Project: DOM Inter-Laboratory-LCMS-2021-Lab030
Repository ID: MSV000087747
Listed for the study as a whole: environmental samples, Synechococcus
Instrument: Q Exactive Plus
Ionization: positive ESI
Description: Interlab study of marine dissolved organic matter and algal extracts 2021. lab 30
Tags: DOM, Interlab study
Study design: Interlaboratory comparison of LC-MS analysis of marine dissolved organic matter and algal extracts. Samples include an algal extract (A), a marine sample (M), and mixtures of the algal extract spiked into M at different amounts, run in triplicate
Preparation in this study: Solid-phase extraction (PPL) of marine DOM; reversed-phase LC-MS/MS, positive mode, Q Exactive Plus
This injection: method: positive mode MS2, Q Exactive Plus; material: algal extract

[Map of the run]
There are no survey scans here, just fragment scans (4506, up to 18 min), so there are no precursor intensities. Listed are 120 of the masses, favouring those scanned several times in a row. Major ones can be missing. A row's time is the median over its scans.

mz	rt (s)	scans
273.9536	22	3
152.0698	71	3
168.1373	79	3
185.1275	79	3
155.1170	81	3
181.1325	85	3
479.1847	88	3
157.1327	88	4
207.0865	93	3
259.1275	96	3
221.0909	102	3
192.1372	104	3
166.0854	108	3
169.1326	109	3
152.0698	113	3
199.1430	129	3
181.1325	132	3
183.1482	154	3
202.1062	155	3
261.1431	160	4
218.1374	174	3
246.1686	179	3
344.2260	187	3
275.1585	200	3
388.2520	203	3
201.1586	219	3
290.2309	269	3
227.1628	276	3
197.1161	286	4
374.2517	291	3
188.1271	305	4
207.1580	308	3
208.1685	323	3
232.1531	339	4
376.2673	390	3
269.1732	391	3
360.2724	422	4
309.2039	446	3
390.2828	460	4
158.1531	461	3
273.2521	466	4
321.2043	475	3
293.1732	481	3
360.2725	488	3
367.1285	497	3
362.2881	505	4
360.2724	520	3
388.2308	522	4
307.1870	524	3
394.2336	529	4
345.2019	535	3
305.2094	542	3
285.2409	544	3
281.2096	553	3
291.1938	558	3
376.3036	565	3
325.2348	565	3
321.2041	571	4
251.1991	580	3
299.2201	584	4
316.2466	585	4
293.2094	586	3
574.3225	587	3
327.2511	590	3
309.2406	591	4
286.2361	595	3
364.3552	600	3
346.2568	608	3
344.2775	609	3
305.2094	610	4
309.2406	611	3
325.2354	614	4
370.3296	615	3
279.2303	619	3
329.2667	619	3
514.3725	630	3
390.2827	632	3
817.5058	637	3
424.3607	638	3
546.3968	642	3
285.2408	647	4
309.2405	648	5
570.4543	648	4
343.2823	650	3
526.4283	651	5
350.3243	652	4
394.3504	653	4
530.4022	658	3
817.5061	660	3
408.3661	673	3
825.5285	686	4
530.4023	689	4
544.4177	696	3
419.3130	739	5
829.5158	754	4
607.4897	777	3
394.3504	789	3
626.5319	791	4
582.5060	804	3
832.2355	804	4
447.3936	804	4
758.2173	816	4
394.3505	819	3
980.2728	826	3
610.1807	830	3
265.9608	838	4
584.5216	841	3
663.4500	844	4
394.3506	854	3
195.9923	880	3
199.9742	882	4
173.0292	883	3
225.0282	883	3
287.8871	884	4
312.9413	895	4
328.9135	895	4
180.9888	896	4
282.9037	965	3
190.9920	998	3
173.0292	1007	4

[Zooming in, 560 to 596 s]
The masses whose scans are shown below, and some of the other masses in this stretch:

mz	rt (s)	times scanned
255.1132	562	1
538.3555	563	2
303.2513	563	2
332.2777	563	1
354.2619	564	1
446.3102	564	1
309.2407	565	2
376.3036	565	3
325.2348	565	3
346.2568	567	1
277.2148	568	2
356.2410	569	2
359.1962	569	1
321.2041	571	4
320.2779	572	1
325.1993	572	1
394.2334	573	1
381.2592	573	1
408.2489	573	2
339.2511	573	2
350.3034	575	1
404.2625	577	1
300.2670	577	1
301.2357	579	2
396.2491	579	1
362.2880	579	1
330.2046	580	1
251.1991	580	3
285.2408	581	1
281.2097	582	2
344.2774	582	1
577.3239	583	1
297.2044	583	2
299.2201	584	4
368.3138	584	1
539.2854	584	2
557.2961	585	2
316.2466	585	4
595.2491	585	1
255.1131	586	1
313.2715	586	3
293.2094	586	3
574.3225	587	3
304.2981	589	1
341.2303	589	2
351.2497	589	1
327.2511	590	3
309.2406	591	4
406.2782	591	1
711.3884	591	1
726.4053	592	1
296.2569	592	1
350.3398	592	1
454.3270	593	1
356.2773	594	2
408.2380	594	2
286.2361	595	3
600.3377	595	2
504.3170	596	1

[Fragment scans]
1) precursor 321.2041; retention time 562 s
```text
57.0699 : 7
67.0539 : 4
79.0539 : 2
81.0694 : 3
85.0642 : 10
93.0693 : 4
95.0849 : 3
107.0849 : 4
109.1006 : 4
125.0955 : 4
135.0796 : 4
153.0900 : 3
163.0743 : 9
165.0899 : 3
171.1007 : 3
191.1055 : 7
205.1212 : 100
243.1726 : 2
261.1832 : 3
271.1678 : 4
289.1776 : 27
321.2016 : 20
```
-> Ion formula C19H29O4+; adduct and structure open. Confidence 0.99.
Annotated peaks:
  57.0699: C4H9+
  67.0539: C5H7+
  85.0642: C5H9O+
  107.0849: C8H11+
  109.1006: C8H13+
  163.0743: C10H11O2+
  191.1055: C12H15O2+
  205.1212: C13H17O2+
  271.1678: C18H23O2+
  289.1776: C18H25O3+
  321.2016: precursor

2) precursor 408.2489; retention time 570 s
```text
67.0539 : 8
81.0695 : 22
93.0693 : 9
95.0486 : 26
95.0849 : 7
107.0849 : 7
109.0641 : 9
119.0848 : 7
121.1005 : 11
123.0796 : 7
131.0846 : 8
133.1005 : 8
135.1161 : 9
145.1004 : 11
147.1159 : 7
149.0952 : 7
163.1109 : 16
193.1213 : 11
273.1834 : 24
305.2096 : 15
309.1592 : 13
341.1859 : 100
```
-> Tentative composition C20H39ClNO5+. Confidence 0.67.
Annotated peaks:
  67.0539: C5H7+
  81.0695: C6H9+
  93.0693: C7H9+
  95.0486: C6H7O+
  95.0849: C7H11+
  107.0849: C8H11+
  109.0641: C7H9O+
  119.0848: C9H11+
  121.1005: C9H13+
  123.0796: C8H11O+
  131.0846: C10H11+
  133.1005: C10H13+
  135.1161: C10H15+
  145.1004: C11H13+
  147.1159: C11H15+
  149.0952: C10H13O+
  163.1109: C11H15O+
  193.1213: C12H17O2+
  309.1592: C18H26ClO2+
  341.1859: C19H30ClO3+

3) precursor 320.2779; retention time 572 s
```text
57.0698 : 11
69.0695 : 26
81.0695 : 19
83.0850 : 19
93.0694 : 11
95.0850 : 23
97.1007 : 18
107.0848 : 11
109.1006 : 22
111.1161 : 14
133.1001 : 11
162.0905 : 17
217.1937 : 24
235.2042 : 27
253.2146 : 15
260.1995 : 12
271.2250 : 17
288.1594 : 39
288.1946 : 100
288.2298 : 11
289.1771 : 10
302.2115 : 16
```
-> C17H38NO4+; most likely C17H34O4 as [M+NH4]+. No structure assigned. Confidence 0.91.
Annotated peaks:
  57.0698: C4H9+
  69.0695: C5H9+
  81.0695: C6H9+
  83.0850: C6H11+
  93.0694: C7H9+
  95.0850: C7H11+
  97.1007: C7H13+
  107.0848: C8H11+
  109.1006: C8H13+
  111.1161: C8H15+
  133.1001: C10H13+
  217.1937: C16H25+
  235.2042: C16H27O+
  253.2146: C16H29O2+
  271.2250: C16H31O3+

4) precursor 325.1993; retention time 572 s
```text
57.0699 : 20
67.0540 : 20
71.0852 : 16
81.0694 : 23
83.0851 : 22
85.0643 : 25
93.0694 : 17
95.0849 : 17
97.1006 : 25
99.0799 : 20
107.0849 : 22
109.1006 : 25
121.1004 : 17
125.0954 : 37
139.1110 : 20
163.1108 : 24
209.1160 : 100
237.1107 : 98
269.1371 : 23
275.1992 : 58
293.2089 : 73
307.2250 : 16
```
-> Tentative composition C18H29O5+. Confidence 0.79.
Annotated peaks:
  57.0699: C4H9+
  67.0540: C5H7+
  71.0852: C5H11+
  81.0694: C6H9+
  83.0851: C6H11+
  85.0643: C5H9O+
  93.0694: C7H9+
  95.0849: C7H11+
  97.1006: C7H13+
  99.0799: C6H11O+
  107.0849: C8H11+
  109.1006: C8H13+
  121.1004: C9H13+
  125.0954: C8H13O+
  139.1110: C9H15O+
  163.1108: C11H15O+
  209.1160: C12H17O3+
  237.1107: C13H17O4+
  269.1371: C14H21O5+

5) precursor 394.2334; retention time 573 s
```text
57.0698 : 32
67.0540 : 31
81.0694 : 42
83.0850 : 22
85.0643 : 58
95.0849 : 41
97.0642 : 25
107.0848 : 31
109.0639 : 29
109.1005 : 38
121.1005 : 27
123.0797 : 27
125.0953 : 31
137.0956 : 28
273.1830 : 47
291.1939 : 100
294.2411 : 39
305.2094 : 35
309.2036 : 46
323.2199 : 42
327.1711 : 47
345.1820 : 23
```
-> Low-mass fragments fit 137.0956 C9H13O+, 125.0953 C8H13O+, 123.0797 C8H11O+, 121.1005 C9H13+, 109.1005 C8H13+, 109.0639 C7H9O+, 107.0848 C8H11+, 97.0642 C6H9O+, 95.0849 C7H11+, 85.0643 C5H9O+, 83.0850 C6H11+, 81.0694 C6H9+, 67.0540 C5H7+, 57.0698 C4H9+. No formula scored well. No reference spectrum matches.

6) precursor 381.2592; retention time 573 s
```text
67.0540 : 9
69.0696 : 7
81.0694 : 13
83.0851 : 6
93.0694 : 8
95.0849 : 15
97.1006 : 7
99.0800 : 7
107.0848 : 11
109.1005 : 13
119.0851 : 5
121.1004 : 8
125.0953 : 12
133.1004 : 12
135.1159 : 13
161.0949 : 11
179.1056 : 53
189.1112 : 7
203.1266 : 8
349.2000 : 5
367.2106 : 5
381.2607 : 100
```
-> C20H38NaO5+; most likely C20H38O5 as [M+Na]+. No structure assigned. This ion alone may not settle the call. Confidence 0.71.
Annotated peaks:
  67.0540: C5H7+
  69.0696: C5H9+
  81.0694: C6H9+
  83.0851: C6H11+
  93.0694: C7H9+
  95.0849: C7H11+
  97.1006: C7H13+
  99.0800: C6H11O+
  107.0848: C8H11+
  109.1005: C8H13+
  119.0851: C9H11+
  121.1004: C9H13+
  125.0953: C8H13O+
  133.1004: C10H13+
  135.1159: C10H15+
  161.0949: C11H13O+
  179.1056: C11H15O2+
  189.1112: C9H17O4+
  203.1266: C10H19O4+
  381.2607: precursor

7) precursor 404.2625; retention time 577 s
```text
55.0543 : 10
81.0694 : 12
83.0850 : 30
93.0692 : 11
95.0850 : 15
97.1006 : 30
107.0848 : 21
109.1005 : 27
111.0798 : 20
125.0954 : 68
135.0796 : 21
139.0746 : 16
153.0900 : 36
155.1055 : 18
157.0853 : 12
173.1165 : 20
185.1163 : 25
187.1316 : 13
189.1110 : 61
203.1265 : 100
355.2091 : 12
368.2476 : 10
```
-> C20H38NO7+; most likely C20H34O7 as [M+NH4]+. No structure assigned. Confidence 0.85.
Annotated peaks:
  55.0543: C4H7+
  81.0694: C6H9+
  83.0850: C6H11+
  93.0692: C7H9+
  95.0850: C7H11+
  97.1006: C7H13+
  107.0848: C8H11+
  109.1005: C8H13+
  111.0798: C7H11O+
  125.0954: C8H13O+
  135.0796: C9H11O+
  139.0746: C8H11O2+
  153.0900: C9H13O2+
  155.1055: C9H15O2+
  157.0853: C8H13O3+
  173.1165: C9H17O3+
  185.1163: C10H17O3+
  187.1316: C10H19O3+
  189.1110: C9H17O4+
  203.1265: C10H19O4+
  355.2091: C19H31O6+
Possible structures for C20H34O7 [M+NH4]+ (probability):
  10-(9-carboxynonanoyloxy)-10-oxodecanoic acid, O=C(O)CCCCCCCCC(=O)OC(=O)CCCCCCCCC(=O)O: 7%
  COC(=O)CCCCCCCC(=O)OC(=O)CCCCCCCC(=O)OC (in silico): 3%
  none of these: 90%

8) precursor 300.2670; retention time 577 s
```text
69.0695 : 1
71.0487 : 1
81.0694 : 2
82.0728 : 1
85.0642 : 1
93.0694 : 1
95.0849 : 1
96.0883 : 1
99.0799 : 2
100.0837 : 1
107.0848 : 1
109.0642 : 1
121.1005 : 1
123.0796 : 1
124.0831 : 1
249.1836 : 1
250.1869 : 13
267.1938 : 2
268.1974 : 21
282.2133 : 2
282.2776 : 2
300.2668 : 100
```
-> Low-mass fragments fit 99.0799 C6H11O+, 95.0849 C7H11+, 81.0694 C6H9+. No formula scored well. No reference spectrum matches.

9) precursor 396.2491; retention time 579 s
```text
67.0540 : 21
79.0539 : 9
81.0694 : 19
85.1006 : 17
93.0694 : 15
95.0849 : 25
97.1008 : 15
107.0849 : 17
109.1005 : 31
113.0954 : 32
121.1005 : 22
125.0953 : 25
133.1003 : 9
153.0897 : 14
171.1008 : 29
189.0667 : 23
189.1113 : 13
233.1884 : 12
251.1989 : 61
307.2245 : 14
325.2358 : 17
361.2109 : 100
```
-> Formula candidates: C18H39NO6P+ 0.60. If right, neutral C18H38NO6P, [M+H]+. If C18H39NO6P+: assigned ions: 361.2109 C18H34O5P+, 251.1989 C16H27O2+, 233.1884 C16H25O+, 189.0667 C8H14O3P+, 171.1008 C9H15O3+, 153.0897 C9H13O2+, 133.1003 C10H13+, 125.0953 C8H13O+, 121.1005 C9H13+, 113.0954 C7H13O+, 109.1005 C8H13+, 107.0849 C8H11+, 97.1008 C7H13+, 95.0849 C7H11+, 93.0694 C7H9+, 85.1006 C6H13+, 81.0694 C6H9+, 79.0539 C6H7+, 67.0540 C5H7+. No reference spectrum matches.

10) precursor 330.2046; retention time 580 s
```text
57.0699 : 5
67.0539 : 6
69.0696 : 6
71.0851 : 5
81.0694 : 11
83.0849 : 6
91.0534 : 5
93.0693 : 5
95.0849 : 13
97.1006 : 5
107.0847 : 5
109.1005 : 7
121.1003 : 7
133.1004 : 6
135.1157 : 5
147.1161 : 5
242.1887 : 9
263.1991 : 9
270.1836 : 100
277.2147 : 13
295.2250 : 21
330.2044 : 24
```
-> C20H28NO3+; most likely C20H27NO3 as [M+H]+. No structure assigned. Confidence 0.82.
Annotated peaks:
  57.0699: C4H9+
  67.0539: C5H7+
  69.0696: C5H9+
  71.0851: C5H11+
  81.0694: C6H9+
  83.0849: C6H11+
  91.0534: C7H7+
  93.0693: C7H9+
  95.0849: C7H11+
  97.1006: C7H13+
  107.0847: C8H11+
  109.1005: C8H13+
  121.1003: C9H13+
  133.1004: C10H13+
  135.1157: C10H15+
  147.1161: C11H15+
  242.1887: C17H24N+
  263.1991: C17H27O2+
  270.1836: C18H24NO+
  330.2044: precursor

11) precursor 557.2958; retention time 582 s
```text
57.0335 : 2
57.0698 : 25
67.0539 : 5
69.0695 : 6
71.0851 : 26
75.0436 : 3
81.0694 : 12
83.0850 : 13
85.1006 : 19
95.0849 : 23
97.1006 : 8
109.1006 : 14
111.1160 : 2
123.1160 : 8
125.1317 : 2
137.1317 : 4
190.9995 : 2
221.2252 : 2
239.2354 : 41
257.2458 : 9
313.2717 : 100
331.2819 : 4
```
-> Probably SQMG 16:0, C25H48O11S, as [M+H]+. Confidence 0.73.
Annotated peaks:
  57.0698: C4H9+
  67.0539: C5H7+
  69.0695: C5H9+
  71.0851: C5H11+
  81.0694: C6H9+
  83.0850: C6H11+
  85.1006: C6H13+
  95.0849: C7H11+
  97.1006: C7H13+
  109.1006: C8H13+
  123.1160: C9H15+
  137.1317: C10H17+
  239.2354: C16H31O+
  257.2458: C16H33O2+
  313.2717: C19H37O3+

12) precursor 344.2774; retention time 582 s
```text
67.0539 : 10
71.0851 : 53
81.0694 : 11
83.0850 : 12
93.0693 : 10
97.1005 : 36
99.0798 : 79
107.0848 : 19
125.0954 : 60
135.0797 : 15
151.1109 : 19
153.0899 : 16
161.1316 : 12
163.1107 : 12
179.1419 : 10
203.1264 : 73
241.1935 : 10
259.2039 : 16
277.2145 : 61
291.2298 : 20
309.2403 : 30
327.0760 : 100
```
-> C19H38NO4+; most likely C19H34O4 as [M+NH4]+. No structure assigned. Confidence 0.89.
Annotated peaks:
  67.0539: C5H7+
  71.0851: C5H11+
  81.0694: C6H9+
  83.0850: C6H11+
  93.0693: C7H9+
  97.1005: C7H13+
  99.0798: C6H11O+
  107.0848: C8H11+
  125.0954: C8H13O+
  135.0797: C9H11O+
  151.1109: C10H15O+
  153.0899: C9H13O2+
  161.1316: C12H17+
  163.1107: C11H15O+
  179.1419: C12H19O+
  203.1264: C10H19O4+
  241.1935: C18H25+
  259.2039: C18H27O+
  277.2145: C18H29O2+
  291.2298: C19H31O2+
  309.2403: C19H33O3+

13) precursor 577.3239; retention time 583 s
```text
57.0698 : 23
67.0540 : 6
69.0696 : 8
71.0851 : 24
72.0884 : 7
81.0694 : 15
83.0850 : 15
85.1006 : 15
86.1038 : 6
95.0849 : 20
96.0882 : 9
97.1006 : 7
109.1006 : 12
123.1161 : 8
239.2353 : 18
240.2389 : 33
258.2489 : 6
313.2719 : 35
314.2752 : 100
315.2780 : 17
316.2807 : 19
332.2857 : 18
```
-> Low-mass fragments fit 123.1161 C9H15+, 109.1006 C8H13+, 97.1006 C7H13+, 95.0849 C7H11+, 85.1006 C6H13+, 83.0850 C6H11+, 81.0694 C6H9+, 71.0851 C5H11+, 69.0696 C5H9+, 67.0540 C5H7+, 57.0698 C4H9+. No formula scored well. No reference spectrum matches.

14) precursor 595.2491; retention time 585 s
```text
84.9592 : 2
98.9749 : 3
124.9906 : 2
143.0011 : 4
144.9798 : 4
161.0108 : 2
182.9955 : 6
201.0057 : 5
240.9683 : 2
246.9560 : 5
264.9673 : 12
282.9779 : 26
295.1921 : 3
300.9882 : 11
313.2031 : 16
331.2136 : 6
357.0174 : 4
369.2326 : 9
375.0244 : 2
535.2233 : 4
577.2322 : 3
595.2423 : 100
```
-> No formula scored well. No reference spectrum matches.

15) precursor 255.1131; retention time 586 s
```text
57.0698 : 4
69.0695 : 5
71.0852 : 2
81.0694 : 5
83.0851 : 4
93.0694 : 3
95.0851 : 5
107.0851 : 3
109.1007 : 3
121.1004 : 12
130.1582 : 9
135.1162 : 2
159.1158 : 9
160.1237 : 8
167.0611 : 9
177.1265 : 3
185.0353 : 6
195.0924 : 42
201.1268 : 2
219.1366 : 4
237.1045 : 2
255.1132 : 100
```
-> Tentative composition C14H20ClO2+. Confidence 0.89.
Annotated peaks:
  57.0698: C4H9+
  69.0695: C5H9+
  71.0852: C5H11+
  81.0694: C6H9+
  83.0851: C6H11+
  93.0694: C7H9+
  95.0851: C7H11+
  107.0851: C8H11+
  109.1007: C8H13+
  121.1004: C9H13+
  135.1162: C10H15+
  159.1158: C12H15+
  160.1237: C12H16+•
  167.0611: C10H12Cl+
  177.1265: C12H17O+
  185.0353: C9H10ClO2+
  195.0924: C12H16Cl+
  201.1268: C14H17O+
  219.1366: C14H19O2+
  255.1132: precursor

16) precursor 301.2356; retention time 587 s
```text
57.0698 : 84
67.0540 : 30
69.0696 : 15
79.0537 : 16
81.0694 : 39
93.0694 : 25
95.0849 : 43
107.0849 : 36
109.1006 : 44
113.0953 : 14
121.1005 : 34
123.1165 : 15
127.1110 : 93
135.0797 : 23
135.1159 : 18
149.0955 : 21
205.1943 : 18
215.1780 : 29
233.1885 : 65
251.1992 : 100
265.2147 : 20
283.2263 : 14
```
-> C17H33O4+; most likely C17H32O4 as [M+H]+. No structure assigned. Confidence 0.99.
Annotated peaks:
  57.0698: C4H9+
  67.0540: C5H7+
  69.0696: C5H9+
  79.0537: C6H7+
  81.0694: C6H9+
  93.0694: C7H9+
  95.0849: C7H11+
  107.0849: C8H11+
  109.1006: C8H13+
  113.0953: C7H13O+
  121.1005: C9H13+
  123.1165: C9H15+
  127.1110: C8H15O+
  135.0797: C9H11O+
  135.1159: C10H15+
  149.0955: C10H13O+
  205.1943: C15H25+
  215.1780: C16H23+
  233.1885: C16H25O+
  251.1992: C16H27O2+
  265.2147: C17H29O2+

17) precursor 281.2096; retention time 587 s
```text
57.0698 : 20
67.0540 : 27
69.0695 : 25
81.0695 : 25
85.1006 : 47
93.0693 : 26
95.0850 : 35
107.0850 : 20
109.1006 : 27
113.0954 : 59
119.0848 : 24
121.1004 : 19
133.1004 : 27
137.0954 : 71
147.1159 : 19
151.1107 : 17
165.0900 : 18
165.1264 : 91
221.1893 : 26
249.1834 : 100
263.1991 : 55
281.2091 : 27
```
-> Ion formula C17H29O3+; adduct and structure open. Confidence 1.00.
Annotated peaks:
  57.0698: C4H9+
  67.0540: C5H7+
  69.0695: C5H9+
  81.0695: C6H9+
  85.1006: C6H13+
  93.0693: C7H9+
  95.0850: C7H11+
  107.0850: C8H11+
  109.1006: C8H13+
  113.0954: C7H13O+
  119.0848: C9H11+
  121.1004: C9H13+
  133.1004: C10H13+
  137.0954: C9H13O+
  147.1159: C11H15+
  151.1107: C10H15O+
  165.0900: C10H13O2+
  165.1264: C11H17O+
  221.1893: C15H25O+
  249.1834: C16H25O2+
  263.1991: C17H27O2+
  281.2091: precursor

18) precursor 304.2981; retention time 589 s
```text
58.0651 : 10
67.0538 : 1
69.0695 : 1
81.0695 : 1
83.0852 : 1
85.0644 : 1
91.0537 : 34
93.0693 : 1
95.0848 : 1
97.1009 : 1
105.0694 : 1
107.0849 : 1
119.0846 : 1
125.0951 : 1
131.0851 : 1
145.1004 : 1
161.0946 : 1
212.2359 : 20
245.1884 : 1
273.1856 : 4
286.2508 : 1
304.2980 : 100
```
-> Benzododecinium, CCCCCCCCCCCC[N+](C)(C)Cc1ccccc1 or a close isomer (C21H38N, [M]+). Confidence 0.94. Likely class: Benzene and substituted derivatives.
Annotated peaks:
  58.0651: C3H8N+
  91.0537: C7H7+
  212.2359: C14H30N+
  304.2980: precursor

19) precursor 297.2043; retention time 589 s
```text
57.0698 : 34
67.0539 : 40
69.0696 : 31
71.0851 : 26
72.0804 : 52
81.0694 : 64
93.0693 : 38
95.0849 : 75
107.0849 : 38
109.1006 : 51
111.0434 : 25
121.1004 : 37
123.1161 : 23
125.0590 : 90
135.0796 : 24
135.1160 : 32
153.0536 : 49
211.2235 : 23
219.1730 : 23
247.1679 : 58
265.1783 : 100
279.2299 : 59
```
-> Neutral losses: CH4O to 265.1783. Low-mass fragments fit 153.0536 C8H9O3+, 135.1160 C10H15+, 135.0796 C9H11O+, 125.0590 C7H9O2+, 123.1161 C9H15+, 121.1004 C9H13+, 111.0434 C6H7O2+, 109.1006 C8H13+, 107.0849 C8H11+, 95.0849 C7H11+, 93.0693 C7H9+, 81.0694 C6H9+, 72.0804 C4H10N+, 71.0851 C5H11+, 69.0696 C5H9+, 67.0539 C5H7+, 57.0698 C4H9+. No formula scored well. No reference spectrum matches.

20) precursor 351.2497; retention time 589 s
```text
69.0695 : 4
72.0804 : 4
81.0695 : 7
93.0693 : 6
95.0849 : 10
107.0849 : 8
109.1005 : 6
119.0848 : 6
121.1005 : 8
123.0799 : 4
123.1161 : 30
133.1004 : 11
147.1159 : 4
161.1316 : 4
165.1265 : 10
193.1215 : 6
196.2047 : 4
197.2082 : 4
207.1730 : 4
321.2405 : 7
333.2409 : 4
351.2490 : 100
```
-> Low-mass fragments fit 147.1159 C11H15+, 133.1004 C10H13+, 123.1161 C9H15+, 123.0799 C8H11O+, 121.1005 C9H13+, 119.0848 C9H11+, 109.1005 C8H13+, 107.0849 C8H11+, 95.0849 C7H11+, 93.0693 C7H9+, 81.0695 C6H9+, 72.0804 C4H10N+, 69.0695 C5H9+. No formula scored well. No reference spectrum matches.

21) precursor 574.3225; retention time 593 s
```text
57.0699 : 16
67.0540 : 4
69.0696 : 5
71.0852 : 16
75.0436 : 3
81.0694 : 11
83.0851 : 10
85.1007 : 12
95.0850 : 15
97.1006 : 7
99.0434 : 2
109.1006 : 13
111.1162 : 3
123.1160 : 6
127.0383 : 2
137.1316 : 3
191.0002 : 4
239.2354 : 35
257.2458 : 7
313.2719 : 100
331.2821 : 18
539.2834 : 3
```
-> Comes out with scan 11, and together they fit one molecule, C25H48O11S, as [M+H]+ there and [M+NH4]+ here. Tentatively the lipid SQMG 16:0 (C25H48O11S, [M+NH4]+). Confidence 0.58.
Annotated peaks:
  57.0699: C4H9+
  69.0696: C5H9+
  71.0852: C5H11+
  81.0694: C6H9+
  83.0851: C6H11+
  85.1007: C6H13+
  95.0850: C7H11+
  97.1006: C7H13+
  109.1006: C8H13+
  123.1160: C9H15+
  239.2354: C16H31O+
  257.2458: C16H33O2+
  313.2719: C19H37O3+
  331.2821: C19H39O4+

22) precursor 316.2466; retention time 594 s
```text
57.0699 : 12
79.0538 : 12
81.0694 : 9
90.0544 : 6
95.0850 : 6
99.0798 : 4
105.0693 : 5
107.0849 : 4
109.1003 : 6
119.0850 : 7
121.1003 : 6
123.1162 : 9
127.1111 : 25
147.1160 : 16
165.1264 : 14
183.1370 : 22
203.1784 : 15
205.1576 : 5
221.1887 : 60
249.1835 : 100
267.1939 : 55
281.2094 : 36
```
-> Ion formula C17H34NO4+; adduct and structure open. Confidence 1.00.
Annotated peaks:
  57.0699: C4H9+
  79.0538: C6H7+
  81.0694: C6H9+
  95.0850: C7H11+
  99.0798: C6H11O+
  105.0693: C8H9+
  107.0849: C8H11+
  109.1003: C8H13+
  119.0850: C9H11+
  121.1003: C9H13+
  123.1162: C9H15+
  127.1111: C8H15O+
  147.1160: C11H15+
  165.1264: C11H17O+
  183.1370: C11H19O2+
  203.1784: C15H23+
  205.1576: C14H21O+
  221.1887: C15H25O+
  249.1835: C16H25O2+
  267.1939: C16H27O3+
  281.2094: C17H29O3+

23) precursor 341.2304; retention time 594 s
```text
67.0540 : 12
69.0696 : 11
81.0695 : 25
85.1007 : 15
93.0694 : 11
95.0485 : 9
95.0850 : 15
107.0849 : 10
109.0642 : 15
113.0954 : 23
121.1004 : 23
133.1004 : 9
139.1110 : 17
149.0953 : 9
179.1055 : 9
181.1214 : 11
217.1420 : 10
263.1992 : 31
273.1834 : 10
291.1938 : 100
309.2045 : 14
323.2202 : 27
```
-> Ion formula C19H33O5+; adduct and structure open. Confidence 0.99.
Annotated peaks:
  67.0540: C5H7+
  69.0696: C5H9+
  81.0695: C6H9+
  85.1007: C6H13+
  93.0694: C7H9+
  95.0485: C6H7O+
  95.0850: C7H11+
  107.0849: C8H11+
  109.0642: C7H9O+
  113.0954: C7H13O+
  121.1004: C9H13+
  133.1004: C10H13+
  139.1110: C9H15O+
  149.0953: C10H13O+
  179.1055: C11H15O2+
  181.1214: C11H17O2+
  217.1420: C11H21O4+
  263.1992: C17H27O2+
  273.1834: C18H25O2+
  291.1938: C18H27O3+
  309.2045: C18H29O4+
  323.2202: C19H31O4+

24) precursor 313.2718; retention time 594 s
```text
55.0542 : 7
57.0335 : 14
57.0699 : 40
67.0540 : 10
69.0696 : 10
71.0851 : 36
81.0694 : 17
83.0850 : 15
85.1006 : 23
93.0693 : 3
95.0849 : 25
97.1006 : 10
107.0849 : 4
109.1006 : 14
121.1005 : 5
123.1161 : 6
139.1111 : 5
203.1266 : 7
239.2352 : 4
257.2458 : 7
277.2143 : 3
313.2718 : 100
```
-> Ion formula C19H37O3+; adduct and structure open. Confidence 1.00. Likely class: Glycerolipids. May be an in-source fragment.
Annotated peaks:
  55.0542: C4H7+
  57.0335: C3H5O+
  57.0699: C4H9+
  67.0540: C5H7+
  69.0696: C5H9+
  71.0851: C5H11+
  81.0694: C6H9+
  83.0850: C6H11+
  85.1006: C6H13+
  93.0693: C7H9+
  95.0849: C7H11+
  97.1006: C7H13+
  107.0849: C8H11+
  109.1006: C8H13+
  121.1005: C9H13+
  123.1161: C9H15+
  139.1111: C9H15O+
  239.2352: C16H31O+
  257.2458: C16H33O2+
  313.2718: precursor

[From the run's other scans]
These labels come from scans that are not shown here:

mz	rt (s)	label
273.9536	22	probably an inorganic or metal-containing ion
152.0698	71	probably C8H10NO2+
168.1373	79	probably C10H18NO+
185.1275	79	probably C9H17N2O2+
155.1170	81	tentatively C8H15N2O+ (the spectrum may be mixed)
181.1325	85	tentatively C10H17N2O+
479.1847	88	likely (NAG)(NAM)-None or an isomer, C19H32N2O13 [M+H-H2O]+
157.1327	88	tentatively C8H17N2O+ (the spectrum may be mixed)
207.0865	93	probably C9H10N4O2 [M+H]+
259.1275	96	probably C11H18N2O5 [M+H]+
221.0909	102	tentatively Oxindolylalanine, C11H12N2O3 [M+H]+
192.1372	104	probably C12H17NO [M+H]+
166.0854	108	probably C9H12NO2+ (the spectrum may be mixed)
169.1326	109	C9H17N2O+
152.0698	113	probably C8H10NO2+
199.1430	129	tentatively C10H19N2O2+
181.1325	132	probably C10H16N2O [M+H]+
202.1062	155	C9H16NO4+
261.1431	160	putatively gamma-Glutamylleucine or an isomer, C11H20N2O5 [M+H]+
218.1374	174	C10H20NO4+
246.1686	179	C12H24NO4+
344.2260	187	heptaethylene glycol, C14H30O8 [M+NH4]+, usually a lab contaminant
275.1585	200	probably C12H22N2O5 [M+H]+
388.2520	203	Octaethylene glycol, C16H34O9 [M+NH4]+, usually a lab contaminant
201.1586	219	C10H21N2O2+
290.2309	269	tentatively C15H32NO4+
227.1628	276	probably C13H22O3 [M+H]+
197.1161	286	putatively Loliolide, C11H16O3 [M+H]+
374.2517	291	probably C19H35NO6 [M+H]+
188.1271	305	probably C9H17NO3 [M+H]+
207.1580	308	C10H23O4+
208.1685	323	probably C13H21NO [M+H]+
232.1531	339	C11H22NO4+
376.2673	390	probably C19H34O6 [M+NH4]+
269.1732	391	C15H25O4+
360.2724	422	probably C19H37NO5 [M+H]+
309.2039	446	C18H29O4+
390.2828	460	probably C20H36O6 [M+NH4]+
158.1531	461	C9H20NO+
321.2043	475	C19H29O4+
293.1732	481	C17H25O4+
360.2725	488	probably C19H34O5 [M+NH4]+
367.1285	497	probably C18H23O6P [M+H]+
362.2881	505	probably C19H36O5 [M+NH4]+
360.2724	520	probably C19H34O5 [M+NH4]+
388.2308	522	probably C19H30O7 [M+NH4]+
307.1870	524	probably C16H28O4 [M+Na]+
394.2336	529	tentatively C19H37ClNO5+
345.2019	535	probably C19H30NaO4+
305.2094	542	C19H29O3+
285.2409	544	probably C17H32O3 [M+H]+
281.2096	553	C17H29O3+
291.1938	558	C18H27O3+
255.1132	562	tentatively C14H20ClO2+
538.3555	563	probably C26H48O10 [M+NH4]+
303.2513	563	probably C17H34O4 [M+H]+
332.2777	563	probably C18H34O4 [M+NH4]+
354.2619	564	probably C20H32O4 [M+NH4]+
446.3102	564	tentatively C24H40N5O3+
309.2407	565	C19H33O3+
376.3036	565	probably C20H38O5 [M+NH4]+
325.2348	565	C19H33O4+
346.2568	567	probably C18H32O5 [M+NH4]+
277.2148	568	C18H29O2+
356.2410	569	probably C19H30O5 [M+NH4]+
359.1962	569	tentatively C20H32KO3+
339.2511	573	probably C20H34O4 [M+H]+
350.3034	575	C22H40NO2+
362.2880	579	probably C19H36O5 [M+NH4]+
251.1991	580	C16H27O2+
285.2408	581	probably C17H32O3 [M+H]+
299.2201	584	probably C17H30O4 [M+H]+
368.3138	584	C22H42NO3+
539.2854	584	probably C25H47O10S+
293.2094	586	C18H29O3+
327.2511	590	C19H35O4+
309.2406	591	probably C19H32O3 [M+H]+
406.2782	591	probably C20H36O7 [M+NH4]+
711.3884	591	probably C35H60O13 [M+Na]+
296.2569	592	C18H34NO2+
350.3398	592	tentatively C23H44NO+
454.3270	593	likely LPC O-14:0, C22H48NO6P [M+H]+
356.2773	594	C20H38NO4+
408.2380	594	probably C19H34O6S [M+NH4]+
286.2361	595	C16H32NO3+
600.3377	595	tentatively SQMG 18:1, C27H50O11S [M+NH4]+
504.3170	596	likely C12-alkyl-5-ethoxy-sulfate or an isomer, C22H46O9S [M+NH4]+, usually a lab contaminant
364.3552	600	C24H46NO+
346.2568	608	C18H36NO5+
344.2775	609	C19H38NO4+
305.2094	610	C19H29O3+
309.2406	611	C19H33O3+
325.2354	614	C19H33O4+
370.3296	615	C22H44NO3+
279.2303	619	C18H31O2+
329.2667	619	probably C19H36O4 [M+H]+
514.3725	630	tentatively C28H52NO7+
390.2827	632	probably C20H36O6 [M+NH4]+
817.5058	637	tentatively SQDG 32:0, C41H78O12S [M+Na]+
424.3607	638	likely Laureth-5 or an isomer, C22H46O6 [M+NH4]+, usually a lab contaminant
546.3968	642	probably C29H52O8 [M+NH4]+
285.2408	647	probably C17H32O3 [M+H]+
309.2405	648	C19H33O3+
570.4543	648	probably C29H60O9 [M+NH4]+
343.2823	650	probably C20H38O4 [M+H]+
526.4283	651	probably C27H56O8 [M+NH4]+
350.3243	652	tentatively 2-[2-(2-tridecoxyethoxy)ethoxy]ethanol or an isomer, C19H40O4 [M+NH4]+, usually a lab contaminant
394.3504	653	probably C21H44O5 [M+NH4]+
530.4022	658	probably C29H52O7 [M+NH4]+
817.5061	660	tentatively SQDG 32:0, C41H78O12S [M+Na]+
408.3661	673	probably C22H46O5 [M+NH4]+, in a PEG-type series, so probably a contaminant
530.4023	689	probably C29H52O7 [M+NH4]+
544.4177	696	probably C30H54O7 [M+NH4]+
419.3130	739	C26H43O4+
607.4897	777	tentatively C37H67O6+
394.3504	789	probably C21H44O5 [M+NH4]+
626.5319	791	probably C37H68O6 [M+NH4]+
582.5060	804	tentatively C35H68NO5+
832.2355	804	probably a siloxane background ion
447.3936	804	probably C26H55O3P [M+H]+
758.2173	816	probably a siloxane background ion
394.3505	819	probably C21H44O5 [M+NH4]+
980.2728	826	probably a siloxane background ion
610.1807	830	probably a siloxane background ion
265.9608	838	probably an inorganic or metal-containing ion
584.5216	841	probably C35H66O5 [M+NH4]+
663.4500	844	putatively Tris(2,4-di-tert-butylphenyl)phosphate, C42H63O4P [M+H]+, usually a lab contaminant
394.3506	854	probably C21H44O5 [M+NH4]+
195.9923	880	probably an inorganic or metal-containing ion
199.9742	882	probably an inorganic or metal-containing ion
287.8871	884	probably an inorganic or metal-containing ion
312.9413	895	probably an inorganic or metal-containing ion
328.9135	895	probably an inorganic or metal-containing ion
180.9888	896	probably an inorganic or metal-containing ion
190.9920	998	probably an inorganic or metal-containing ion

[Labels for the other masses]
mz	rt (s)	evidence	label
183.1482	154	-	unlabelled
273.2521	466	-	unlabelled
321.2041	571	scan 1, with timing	probably [M+H-H2O]+ of the molecule that gives 356.2410 (C19H30O5)
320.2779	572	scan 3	probably C17H34O4 [M+NH4]+
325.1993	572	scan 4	tentatively C18H29O5+
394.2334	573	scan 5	unlabelled
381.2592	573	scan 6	probably C20H38O5 [M+Na]+
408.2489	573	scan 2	tentatively C20H39ClNO5+
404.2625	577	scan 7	probably C20H34O7 [M+NH4]+
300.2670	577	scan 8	unlabelled
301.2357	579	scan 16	probably C17H32O4 [M+H]+
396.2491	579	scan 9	unlabelled
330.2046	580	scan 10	probably C20H27NO3 [M+H]+
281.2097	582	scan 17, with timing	probably [M+H-H2O]+ of the molecule that gives 299.2201 (C17H30O4)
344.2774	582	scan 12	probably C19H34O4 [M+NH4]+
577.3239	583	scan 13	unlabelled
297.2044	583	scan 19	unlabelled
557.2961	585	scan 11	likely SQMG 16:0, C25H48O11S [M+H]+
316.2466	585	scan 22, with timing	probably [M+NH4]+ of the molecule that gives 299.2201 (C17H30O4)
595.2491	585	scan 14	unlabelled
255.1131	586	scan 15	tentatively C14H20ClO2+
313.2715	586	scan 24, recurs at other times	C19H37O3+ (perhaps background, or a peak's tail)
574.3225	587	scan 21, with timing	probably [M+NH4]+ of the molecule that gives 557.2961 (likely SQMG 16:0)
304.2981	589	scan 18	Benzododecinium or an isomer, C21H38N [M]+, usually a lab contaminant
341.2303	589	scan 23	C19H33O5+
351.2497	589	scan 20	unlabelled
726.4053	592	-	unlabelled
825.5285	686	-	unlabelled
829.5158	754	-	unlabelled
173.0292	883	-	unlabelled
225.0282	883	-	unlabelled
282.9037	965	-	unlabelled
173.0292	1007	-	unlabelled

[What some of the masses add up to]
- At 569 s, 2 masses probably come from one molecule, C19H30O5: 356.2410 [M+NH4]+ and 321.2041 [M+H-H2O]+.
- At 584 s, 3 masses probably come from one molecule, C17H30O4: 299.2201 [M+H]+, 316.2466 [M+NH4]+ and 281.2097 [M+H-H2O]+.
- At 585 s, 2 masses probably come from one molecule, likely SQMG 16:0 (C25H48O11S): 557.2961 [M+H]+ and 574.3225 [M+NH4]+.